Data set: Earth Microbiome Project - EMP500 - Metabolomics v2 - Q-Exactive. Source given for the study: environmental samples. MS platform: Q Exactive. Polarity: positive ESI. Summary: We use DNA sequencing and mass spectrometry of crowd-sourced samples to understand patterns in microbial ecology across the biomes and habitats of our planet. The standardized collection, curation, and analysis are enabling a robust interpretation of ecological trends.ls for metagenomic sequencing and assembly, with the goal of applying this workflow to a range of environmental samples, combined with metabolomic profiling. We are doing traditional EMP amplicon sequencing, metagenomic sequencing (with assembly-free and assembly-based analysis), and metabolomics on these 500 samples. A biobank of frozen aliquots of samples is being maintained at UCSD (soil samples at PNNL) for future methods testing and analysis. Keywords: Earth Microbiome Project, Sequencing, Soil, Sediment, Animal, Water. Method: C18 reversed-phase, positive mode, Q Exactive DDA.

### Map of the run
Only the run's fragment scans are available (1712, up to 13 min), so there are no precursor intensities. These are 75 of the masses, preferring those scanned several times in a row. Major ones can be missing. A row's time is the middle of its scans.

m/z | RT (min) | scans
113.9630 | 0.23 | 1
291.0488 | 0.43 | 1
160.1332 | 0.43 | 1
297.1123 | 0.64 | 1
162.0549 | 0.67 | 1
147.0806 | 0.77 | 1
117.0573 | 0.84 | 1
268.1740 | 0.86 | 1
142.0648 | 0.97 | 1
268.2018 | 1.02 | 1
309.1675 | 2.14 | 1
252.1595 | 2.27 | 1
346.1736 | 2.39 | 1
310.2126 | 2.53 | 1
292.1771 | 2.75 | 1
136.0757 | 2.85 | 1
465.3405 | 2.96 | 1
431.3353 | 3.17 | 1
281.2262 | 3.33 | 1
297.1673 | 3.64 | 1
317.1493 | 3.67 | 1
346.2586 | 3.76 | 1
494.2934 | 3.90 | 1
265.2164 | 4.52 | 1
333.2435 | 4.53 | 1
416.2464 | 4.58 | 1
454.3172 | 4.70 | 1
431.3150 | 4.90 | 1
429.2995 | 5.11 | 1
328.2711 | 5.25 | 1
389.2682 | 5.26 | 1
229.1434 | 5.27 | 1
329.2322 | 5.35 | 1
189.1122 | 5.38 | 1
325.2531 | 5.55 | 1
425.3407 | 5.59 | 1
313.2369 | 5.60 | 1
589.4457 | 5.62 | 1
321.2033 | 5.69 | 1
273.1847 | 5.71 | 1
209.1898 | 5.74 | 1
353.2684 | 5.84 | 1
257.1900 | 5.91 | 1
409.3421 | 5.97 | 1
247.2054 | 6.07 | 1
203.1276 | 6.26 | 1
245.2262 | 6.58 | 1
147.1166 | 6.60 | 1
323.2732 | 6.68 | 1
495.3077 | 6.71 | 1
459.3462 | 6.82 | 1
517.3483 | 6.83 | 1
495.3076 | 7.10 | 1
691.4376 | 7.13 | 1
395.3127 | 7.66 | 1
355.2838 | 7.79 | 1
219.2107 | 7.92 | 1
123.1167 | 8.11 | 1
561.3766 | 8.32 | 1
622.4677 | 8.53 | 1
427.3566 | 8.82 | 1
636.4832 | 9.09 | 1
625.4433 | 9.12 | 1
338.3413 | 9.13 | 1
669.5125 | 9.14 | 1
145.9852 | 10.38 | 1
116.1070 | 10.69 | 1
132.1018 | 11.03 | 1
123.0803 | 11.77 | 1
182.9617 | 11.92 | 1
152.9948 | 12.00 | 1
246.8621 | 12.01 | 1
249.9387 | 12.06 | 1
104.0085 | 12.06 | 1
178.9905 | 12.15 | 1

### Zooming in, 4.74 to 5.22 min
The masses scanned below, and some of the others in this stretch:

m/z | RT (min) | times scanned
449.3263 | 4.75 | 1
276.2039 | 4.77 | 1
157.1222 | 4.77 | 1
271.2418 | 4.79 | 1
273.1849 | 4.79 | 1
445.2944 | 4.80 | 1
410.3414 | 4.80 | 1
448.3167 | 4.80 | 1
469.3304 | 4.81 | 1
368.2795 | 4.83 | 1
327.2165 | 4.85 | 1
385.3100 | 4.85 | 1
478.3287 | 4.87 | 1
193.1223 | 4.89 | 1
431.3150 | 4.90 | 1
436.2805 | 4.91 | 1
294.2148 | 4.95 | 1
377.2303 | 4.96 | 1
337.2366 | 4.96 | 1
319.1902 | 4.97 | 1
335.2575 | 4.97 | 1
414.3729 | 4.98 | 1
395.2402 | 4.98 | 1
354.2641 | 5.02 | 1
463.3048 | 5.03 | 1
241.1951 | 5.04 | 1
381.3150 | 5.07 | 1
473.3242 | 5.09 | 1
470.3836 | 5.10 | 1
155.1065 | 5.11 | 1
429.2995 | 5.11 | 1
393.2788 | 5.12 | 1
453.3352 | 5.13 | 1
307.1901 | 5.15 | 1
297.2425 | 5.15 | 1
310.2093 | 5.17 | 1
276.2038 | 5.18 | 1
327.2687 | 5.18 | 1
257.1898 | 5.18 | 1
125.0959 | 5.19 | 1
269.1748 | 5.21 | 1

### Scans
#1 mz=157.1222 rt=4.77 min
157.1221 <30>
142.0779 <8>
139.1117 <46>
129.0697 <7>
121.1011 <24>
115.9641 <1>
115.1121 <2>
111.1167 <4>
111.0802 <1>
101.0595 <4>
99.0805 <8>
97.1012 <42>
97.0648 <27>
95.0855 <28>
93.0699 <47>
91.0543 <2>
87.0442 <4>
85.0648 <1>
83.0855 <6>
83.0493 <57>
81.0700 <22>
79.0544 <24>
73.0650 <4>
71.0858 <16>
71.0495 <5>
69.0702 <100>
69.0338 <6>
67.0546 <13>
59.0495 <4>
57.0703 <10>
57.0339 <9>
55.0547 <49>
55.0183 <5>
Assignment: Likely formula C9H16O2 ([M+H]+, ion C9H17O2+). Likely class: Lactones.
Peaks: 55.0183 C3H3O+; 55.0547 C4H7+; 57.0339 C3H5O+; 57.0703 C4H9+; 67.0546 C5H7+; 69.0338 C4H5O+; 69.0702 C5H9+; 71.0495 C4H7O+; 71.0858 C5H11+; 73.0650 C4H9O+; 79.0544 C6H7+; 81.0700 C6H9+; 83.0493 C5H7O+; 83.0855 C6H11+; 93.0699 C7H9+; 95.0855 C7H11+; 97.0648 C6H9O+; 97.1012 C7H13+; 99.0805 C6H11O+; 139.1117 C9H15O+; 157.1221 C9H17O2+ (precursor)
Chance of each structure for C9H16O2 [M+H]+: Hept-trans-2-en-1-yl acetate, CCCCC=CCOC(C)=O 0.07; hex-2-en-1-yl propanoate, CCCC=CCOC(=O)CC 0.06; Delta-nonalactone, CCCCC1CCCC(=O)O1 0.04; Allyl hexanoate, C=CCOC(=O)CCCCC 0.03; something else 0.80

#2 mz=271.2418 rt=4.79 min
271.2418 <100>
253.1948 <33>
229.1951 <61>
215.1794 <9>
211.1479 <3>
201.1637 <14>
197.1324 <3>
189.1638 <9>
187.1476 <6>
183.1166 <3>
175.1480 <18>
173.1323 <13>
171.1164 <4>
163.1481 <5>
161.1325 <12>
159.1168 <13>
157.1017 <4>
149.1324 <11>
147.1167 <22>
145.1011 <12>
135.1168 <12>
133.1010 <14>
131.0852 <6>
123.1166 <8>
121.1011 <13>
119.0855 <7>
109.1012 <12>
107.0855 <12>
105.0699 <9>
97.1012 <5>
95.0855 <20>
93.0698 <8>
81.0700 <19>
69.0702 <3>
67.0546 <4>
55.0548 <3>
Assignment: The ion is C20H31+.
Peaks: 55.0548 C4H7+; 67.0546 C5H7+; 69.0702 C5H9+; 81.0700 C6H9+; 93.0698 C7H9+; 95.0855 C7H11+; 97.1012 C7H13+; 105.0699 C8H9+; 107.0855 C8H11+; 109.1012 C8H13+; 119.0855 C9H11+; 123.1166 C9H15+; 131.0852 C10H11+; 145.1011 C11H13+; 149.1324 C11H17+; 157.1017 C12H13+; 159.1168 C12H15+; 161.1325 C12H17+; 163.1481 C12H19+; 171.1164 C13H15+; 173.1323 C13H17+; 175.1480 C13H19+; 187.1476 C14H19+; 189.1638 C14H21+; 201.1637 C15H21+; 215.1794 C16H23+; 229.1951 C17H25+; 271.2418 C20H31+ (precursor)

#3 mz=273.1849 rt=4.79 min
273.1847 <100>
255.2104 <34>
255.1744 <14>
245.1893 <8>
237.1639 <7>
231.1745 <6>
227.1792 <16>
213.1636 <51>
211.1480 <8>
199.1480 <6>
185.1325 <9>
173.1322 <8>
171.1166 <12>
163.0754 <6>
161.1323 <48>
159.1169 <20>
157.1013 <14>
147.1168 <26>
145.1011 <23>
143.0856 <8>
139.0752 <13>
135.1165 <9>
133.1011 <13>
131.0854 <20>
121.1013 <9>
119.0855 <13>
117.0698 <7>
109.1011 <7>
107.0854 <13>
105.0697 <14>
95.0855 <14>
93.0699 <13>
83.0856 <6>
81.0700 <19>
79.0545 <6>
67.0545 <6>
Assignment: The ion is C18H25O2+.
Peaks: 67.0545 C5H7+; 79.0545 C6H7+; 81.0700 C6H9+; 83.0856 C6H11+; 93.0699 C7H9+; 95.0855 C7H11+; 105.0697 C8H9+; 107.0854 C8H11+; 109.1011 C8H13+; 117.0698 C9H9+; 119.0855 C9H11+; 131.0854 C10H11+; 139.0752 C8H11O2+; 143.0856 C11H11+; 145.1011 C11H13+; 157.1013 C12H13+; 159.1169 C12H15+; 161.1323 C12H17+; 163.0754 C10H11O2+; 171.1166 C13H15+; 173.1322 C13H17+; 185.1325 C14H17+; 199.1480 C15H19+; 211.1480 C16H19+; 213.1636 C16H21+; 227.1792 C17H23+; 231.1745 C16H23O+; 237.1639 C18H21+; 245.1893 C17H25O+; 255.1744 C18H23O+; 273.1847 C18H25O2+ (precursor)

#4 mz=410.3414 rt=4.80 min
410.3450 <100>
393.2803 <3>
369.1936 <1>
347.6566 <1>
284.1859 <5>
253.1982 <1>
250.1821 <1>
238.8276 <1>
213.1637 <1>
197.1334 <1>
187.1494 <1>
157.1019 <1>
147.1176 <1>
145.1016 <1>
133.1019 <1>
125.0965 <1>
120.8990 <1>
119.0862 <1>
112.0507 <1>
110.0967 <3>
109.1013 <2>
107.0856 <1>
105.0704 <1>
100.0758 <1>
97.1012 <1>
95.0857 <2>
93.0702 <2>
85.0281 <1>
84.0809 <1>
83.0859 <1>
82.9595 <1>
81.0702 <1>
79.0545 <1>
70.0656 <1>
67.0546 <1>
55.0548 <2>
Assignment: Low-mass fragments fit 145.1016 C11H13+, 125.0965 C8H13O+, 112.0507 C4H6N3O+, 110.0967 C7H12N+, 109.1013 C8H13+, 107.0856 C8H11+, 100.0758 C5H10NO+, 97.1012 C7H13+, 95.0857 C7H11+, 93.0702 C7H9+, 85.0281 C4H5O2+, 84.0809 C5H10N+, 83.0859 C6H11+, 81.0702 C6H9+, 79.0545 C6H7+, 70.0656 C4H8N+, 67.0546 C5H7+.

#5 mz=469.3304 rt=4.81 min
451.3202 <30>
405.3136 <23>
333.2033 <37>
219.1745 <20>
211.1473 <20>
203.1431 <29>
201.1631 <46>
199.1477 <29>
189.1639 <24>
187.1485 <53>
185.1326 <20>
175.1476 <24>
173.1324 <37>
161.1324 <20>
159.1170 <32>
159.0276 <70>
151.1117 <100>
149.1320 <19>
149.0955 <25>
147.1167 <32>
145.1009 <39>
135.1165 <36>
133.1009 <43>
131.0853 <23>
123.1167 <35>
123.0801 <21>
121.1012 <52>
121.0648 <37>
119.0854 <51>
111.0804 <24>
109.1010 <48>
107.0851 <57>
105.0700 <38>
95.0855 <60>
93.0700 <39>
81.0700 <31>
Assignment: The ion is C30H45O4+. Likely class: Prenol lipids.
Peaks: 81.0700 C6H9+; 93.0700 C7H9+; 95.0855 C7H11+; 105.0700 C8H9+; 107.0851 C8H11+; 109.1010 C8H13+; 111.0804 C7H11O+; 119.0854 C9H11+; 121.0648 C8H9O+; 123.0801 C8H11O+; 123.1167 C9H15+; 131.0853 C10H11+; 145.1009 C11H13+; 149.0955 C10H13O+; 149.1320 C11H17+; 151.1117 C10H15O+; 159.1170 C12H15+; 161.1324 C12H17+; 173.1324 C13H17+; 175.1476 C13H19+; 185.1326 C14H17+; 187.1485 C14H19+; 189.1639 C14H21+; 199.1477 C15H19+; 201.1631 C15H21+; 203.1431 C14H19O+; 211.1473 C16H19+; 219.1745 C15H23O+; 405.3136 C29H41O+; 451.3202 C30H43O3+
Chance of each structure for C30H44O4 [M+H]+: Liquidambaric lactone, CC1(C)CCC23CCC4(C)C5(C)CCC6C(C)(C)C(=O)CCC6(C)C5C5OC5C4(OC2=O)C3C1 0.06; C=C(C1CC=C(C)C(=O)O1)C1CCC2(C)C1CCC1C34CCC(O)(OC3)C(C)(C)C4CCC12C 0.05; something else 0.89

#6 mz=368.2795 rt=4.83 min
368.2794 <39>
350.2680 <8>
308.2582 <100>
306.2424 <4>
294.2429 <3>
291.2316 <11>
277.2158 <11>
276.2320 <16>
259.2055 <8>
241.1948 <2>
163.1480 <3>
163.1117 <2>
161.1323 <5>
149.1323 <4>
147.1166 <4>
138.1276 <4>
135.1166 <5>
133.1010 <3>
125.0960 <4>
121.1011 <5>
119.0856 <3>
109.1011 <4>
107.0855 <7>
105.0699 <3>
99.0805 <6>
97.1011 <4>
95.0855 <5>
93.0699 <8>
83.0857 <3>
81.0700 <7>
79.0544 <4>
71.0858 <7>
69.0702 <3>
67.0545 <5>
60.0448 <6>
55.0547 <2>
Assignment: The ion is C21H38NO4+.
Peaks: 60.0448 C2H6NO+; 67.0545 C5H7+; 71.0858 C5H11+; 79.0544 C6H7+; 81.0700 C6H9+; 93.0699 C7H9+; 95.0855 C7H11+; 97.1011 C7H13+; 99.0805 C6H11O+; 107.0855 C8H11+; 109.1011 C8H13+; 125.0960 C8H13O+; 138.1276 C9H16N+; 161.1323 C12H17+; 259.2055 C18H27O+; 276.2320 C18H30NO+; 277.2158 C18H29O2+; 291.2316 C19H31O2+; 306.2424 C19H32NO2+; 308.2582 C19H34NO2+; 350.2680 C21H36NO3+; 368.2794 C21H38NO4+ (precursor)

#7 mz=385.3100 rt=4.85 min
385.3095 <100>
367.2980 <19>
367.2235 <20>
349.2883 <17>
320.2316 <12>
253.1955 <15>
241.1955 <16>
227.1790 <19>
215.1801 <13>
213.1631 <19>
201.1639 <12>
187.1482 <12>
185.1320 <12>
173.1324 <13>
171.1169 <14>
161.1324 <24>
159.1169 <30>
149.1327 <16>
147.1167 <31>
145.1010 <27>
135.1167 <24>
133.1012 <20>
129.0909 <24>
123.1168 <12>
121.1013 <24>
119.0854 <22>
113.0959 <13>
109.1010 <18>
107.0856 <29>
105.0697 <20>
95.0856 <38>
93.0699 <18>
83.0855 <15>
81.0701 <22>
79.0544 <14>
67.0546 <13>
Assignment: The ion is C26H41O2+. Likely class: Steroids and steroid derivatives.
Peaks: 67.0546 C5H7+; 79.0544 C6H7+; 81.0701 C6H9+; 83.0855 C6H11+; 93.0699 C7H9+; 95.0856 C7H11+; 105.0697 C8H9+; 107.0856 C8H11+; 109.1010 C8H13+; 113.0959 C7H13O+; 119.0854 C9H11+; 123.1168 C9H15+; 129.0909 C7H13O2+; 145.1010 C11H13+; 149.1327 C11H17+; 159.1169 C12H15+; 161.1324 C12H17+; 171.1169 C13H15+; 173.1324 C13H17+; 185.1320 C14H17+; 187.1482 C14H19+; 201.1639 C15H21+; 213.1631 C16H21+; 215.1801 C16H23+; 227.1790 C17H23+; 241.1955 C18H25+; 253.1955 C19H25+; 349.2883 C26H37+; 385.3095 C26H41O2+ (precursor)

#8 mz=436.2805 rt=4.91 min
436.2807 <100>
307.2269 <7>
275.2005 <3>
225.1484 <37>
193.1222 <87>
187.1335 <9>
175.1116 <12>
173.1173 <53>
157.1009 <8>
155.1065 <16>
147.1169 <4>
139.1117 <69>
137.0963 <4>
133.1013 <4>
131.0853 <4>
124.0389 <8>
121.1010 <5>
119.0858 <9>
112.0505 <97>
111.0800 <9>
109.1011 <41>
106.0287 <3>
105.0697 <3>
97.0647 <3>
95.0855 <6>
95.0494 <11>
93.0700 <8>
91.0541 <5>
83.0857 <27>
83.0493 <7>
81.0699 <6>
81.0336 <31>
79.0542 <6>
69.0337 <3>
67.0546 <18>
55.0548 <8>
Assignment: C23H38N3O5+ fits the precursor's mass; [M+H]+ of C23H37N3O5. Structure not assigned.
Peaks: 55.0548 C4H7+; 67.0546 C5H7+; 79.0542 C6H7+; 81.0336 C5H5O+; 81.0699 C6H9+; 83.0493 C5H7O+; 83.0857 C6H11+; 91.0541 C7H7+; 93.0700 C7H9+; 95.0494 C6H7O+; 95.0855 C7H11+; 109.1011 C8H13+; 111.0800 C7H11O+; 112.0505 C4H6N3O+; 119.0858 C9H11+; 124.0389 C6H6NO2+; 139.1117 C9H15O+; 155.1065 C9H15O2+; 157.1009 C12H13+; 173.1173 C9H17O3+; 175.1116 C12H15O+; 187.1335 C10H19O3+; 193.1222 C12H17O2+; 225.1484 C13H21O3+; 307.2269 C19H31O3+; 436.2807 C23H38N3O5+ (precursor)

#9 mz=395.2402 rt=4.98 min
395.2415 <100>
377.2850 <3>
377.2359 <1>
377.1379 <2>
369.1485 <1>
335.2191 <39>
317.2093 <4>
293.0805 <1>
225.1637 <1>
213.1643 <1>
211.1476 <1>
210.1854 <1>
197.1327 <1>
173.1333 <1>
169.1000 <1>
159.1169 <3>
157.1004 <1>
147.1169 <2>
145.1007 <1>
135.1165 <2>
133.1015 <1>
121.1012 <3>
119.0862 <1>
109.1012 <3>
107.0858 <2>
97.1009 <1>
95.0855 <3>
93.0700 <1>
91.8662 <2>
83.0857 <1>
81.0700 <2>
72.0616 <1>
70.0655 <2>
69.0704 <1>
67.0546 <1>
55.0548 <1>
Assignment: Likely formula C20H36O6 ([M+Na]+, ion C20H36NaO6+).
Peaks: 81.0700 C6H9+; 95.0855 C7H11+; 107.0858 C8H11+; 109.1012 C8H13+; 159.1169 C12H15+; 317.2093 C18H30NaO3+; 335.2191 C18H32NaO4+; 395.2415 C20H36NaO6+ (precursor)

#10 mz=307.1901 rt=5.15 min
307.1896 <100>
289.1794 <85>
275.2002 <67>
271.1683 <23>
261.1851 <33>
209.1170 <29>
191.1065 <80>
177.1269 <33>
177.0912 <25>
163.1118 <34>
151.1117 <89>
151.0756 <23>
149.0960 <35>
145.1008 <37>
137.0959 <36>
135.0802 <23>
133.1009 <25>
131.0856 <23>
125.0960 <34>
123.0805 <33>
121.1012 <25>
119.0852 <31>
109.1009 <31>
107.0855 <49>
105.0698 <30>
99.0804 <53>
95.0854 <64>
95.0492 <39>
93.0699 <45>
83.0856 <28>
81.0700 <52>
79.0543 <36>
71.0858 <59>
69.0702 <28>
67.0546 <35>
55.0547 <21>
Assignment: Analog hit: FA 18:2;O3 | [M+H-H2O]+ | delta -4.0313 | -H4. Ion formula C18H27O4+. The formula is firmer than the structure.
Peaks: 55.0547 C4H7+; 67.0546 C5H7+; 69.0702 C5H9+; 79.0543 C6H7+; 81.0700 C6H9+; 83.0856 C6H11+; 93.0699 C7H9+; 95.0492 C6H7O+; 95.0854 C7H11+; 105.0698 C8H9+; 107.0855 C8H11+; 109.1009 C8H13+; 119.0852 C9H11+; 123.0805 C8H11O+; 125.0960 C8H13O+; 131.0856 C10H11+; 135.0802 C9H11O+; 137.0959 C9H13O+; 145.1008 C11H13+; 149.0960 C10H13O+; 151.1117 C10H15O+; 163.1118 C11H15O+; 177.1269 C12H17O+; 191.1065 C12H15O2+; 271.1683 C18H23O2+; 289.1794 C18H25O3+; 307.1896 C18H27O4+ (precursor)

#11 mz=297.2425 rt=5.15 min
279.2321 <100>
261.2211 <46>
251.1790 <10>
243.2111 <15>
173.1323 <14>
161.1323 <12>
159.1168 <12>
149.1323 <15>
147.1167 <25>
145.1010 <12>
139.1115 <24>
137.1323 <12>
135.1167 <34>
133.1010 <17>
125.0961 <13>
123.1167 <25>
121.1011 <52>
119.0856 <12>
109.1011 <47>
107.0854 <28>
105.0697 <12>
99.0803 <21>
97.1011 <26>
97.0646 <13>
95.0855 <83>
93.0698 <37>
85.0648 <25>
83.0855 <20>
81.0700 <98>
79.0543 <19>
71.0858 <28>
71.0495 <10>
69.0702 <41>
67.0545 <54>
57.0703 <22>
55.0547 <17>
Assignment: Tentatively the lipid FA 18:1;O2 (C18H34O4, [M+H-H2O]+).
Peaks: 55.0547 C4H7+; 57.0703 C4H9+; 67.0545 C5H7+; 69.0702 C5H9+; 71.0495 C4H7O+; 71.0858 C5H11+; 79.0543 C6H7+; 81.0700 C6H9+; 83.0855 C6H11+; 85.0648 C5H9O+; 93.0698 C7H9+; 95.0855 C7H11+; 97.0646 C6H9O+; 97.1011 C7H13+; 99.0803 C6H11O+; 105.0697 C8H9+; 107.0854 C8H11+; 109.1011 C8H13+; 119.0856 C9H11+; 123.1167 C9H15+; 125.0961 C8H13O+; 137.1323 C10H17+; 139.1115 C9H15O+; 145.1010 C11H13+; 149.1323 C11H17+; 159.1168 C12H15+; 161.1323 C12H17+; 243.2111 C18H27+; 261.2211 C18H29O+; 279.2321 C18H31O2+

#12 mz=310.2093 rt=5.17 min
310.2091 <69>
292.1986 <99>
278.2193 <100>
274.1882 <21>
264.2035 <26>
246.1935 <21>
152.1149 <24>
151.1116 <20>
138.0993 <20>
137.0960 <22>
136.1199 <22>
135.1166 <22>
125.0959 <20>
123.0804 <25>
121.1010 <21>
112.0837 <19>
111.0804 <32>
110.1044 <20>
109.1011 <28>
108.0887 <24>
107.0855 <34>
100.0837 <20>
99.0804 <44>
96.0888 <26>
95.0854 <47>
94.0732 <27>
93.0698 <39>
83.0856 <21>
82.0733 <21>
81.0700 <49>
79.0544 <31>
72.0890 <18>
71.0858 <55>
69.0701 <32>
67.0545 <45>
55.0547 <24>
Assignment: The ion is C18H29O4+. What was isolated is the M+1 isotope of that ion.

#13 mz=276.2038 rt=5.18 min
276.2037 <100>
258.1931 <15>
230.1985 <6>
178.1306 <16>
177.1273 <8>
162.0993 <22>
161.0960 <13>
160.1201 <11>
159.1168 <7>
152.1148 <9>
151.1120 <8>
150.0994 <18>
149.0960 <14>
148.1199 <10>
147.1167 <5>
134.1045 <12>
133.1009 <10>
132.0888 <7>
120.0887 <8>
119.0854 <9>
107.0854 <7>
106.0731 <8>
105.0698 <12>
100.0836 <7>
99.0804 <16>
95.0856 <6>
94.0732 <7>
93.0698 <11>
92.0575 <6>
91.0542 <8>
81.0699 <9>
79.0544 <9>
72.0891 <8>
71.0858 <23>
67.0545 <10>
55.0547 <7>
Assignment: The ion is C18H27O2+. What was isolated is the M+1 isotope of that ion.

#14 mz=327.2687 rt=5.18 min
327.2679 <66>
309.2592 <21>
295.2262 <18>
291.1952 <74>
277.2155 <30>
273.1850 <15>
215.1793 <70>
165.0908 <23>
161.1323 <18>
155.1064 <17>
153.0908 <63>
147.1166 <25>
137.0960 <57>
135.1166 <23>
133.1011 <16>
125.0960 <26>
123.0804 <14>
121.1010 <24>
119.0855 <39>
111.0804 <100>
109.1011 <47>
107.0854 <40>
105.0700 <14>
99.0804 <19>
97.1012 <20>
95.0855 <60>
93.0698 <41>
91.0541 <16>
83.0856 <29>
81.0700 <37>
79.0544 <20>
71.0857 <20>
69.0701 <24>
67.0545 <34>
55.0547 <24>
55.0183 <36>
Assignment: Ion formula probably C23H35O+. This scan alone may not settle the call.
Peaks: 55.0183 C3H3O+; 55.0547 C4H7+; 67.0545 C5H7+; 69.0701 C5H9+; 71.0857 C5H11+; 79.0544 C6H7+; 81.0700 C6H9+; 83.0856 C6H11+; 91.0541 C7H7+; 93.0698 C7H9+; 95.0855 C7H11+; 97.1012 C7H13+; 99.0804 C6H11O+; 105.0700 C8H9+; 107.0854 C8H11+; 109.1011 C8H13+; 111.0804 C7H11O+; 119.0855 C9H11+; 123.0804 C8H11O+; 125.0960 C8H13O+; 137.0960 C9H13O+; 161.1323 C12H17+; 215.1793 C16H23+; 327.2679 C23H35O+ (precursor)

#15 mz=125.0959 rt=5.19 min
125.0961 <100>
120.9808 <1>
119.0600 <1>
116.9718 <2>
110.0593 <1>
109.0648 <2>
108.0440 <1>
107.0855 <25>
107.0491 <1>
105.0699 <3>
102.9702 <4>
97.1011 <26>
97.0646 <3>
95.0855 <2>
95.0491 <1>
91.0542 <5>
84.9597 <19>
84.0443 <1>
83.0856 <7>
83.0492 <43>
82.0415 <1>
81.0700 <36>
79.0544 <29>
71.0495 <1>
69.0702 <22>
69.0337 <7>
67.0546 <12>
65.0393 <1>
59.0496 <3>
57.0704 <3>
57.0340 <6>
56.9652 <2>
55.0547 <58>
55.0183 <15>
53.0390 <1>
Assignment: Likely formula C8H12O ([M+H]+, ion C8H13O+).
Peaks: 55.0183 C3H3O+; 55.0547 C4H7+; 57.0340 C3H5O+; 57.0704 C4H9+; 59.0496 C3H7O+; 67.0546 C5H7+; 69.0337 C4H5O+; 69.0702 C5H9+; 79.0544 C6H7+; 81.0700 C6H9+; 83.0492 C5H7O+; 83.0856 C6H11+; 91.0542 C7H7+; 97.0646 C6H9O+; 97.1011 C7H13+; 107.0855 C8H11+; 125.0961 C8H13O+ (precursor)

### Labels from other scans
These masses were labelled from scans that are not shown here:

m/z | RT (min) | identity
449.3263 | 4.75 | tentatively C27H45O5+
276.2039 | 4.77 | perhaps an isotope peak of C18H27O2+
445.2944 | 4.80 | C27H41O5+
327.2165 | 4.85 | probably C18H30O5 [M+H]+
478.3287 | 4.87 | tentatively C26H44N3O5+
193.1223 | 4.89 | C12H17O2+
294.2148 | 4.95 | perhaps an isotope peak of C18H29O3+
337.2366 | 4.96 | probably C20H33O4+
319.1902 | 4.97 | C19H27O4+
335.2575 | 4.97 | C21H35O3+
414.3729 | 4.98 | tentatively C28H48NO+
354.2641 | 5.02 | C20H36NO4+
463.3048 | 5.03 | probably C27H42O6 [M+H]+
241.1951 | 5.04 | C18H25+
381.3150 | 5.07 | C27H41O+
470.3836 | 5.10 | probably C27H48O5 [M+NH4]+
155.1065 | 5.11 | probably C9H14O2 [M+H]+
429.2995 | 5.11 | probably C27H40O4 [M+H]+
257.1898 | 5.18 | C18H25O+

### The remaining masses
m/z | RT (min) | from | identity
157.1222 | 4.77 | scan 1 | probably C9H16O2 [M+H]+
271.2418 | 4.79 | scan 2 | C20H31+
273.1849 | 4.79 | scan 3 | C18H25O2+
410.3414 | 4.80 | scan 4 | unassigned
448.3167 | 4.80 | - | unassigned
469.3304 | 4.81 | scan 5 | C30H45O4+
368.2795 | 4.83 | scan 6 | C21H38NO4+
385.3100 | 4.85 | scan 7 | C26H41O2+
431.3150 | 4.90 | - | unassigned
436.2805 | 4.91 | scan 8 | probably C23H37N3O5 [M+H]+
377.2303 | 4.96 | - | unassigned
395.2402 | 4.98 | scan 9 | probably C20H36O6 [M+Na]+
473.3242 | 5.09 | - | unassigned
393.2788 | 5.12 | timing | probably [M+H-2H2O]+ of the molecule that gives 429.2995 (C27H40O4)
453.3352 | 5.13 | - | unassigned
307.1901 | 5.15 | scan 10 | C18H27O4+
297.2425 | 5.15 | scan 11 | tentatively FA 18:1;O2, C18H34O4 [M+H-H2O]+
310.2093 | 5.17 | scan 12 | perhaps an isotope peak of C18H29O4+
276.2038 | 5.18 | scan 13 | perhaps an isotope peak of C18H27O2+
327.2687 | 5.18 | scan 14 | tentatively C23H35O+
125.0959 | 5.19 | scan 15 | probably C8H12O [M+H]+
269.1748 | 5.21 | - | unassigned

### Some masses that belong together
- At 5.11 min, 2 masses probably come from one molecule, C27H40O4: 429.2995 [M+H]+ and 393.2788 [M+H-2H2O]+.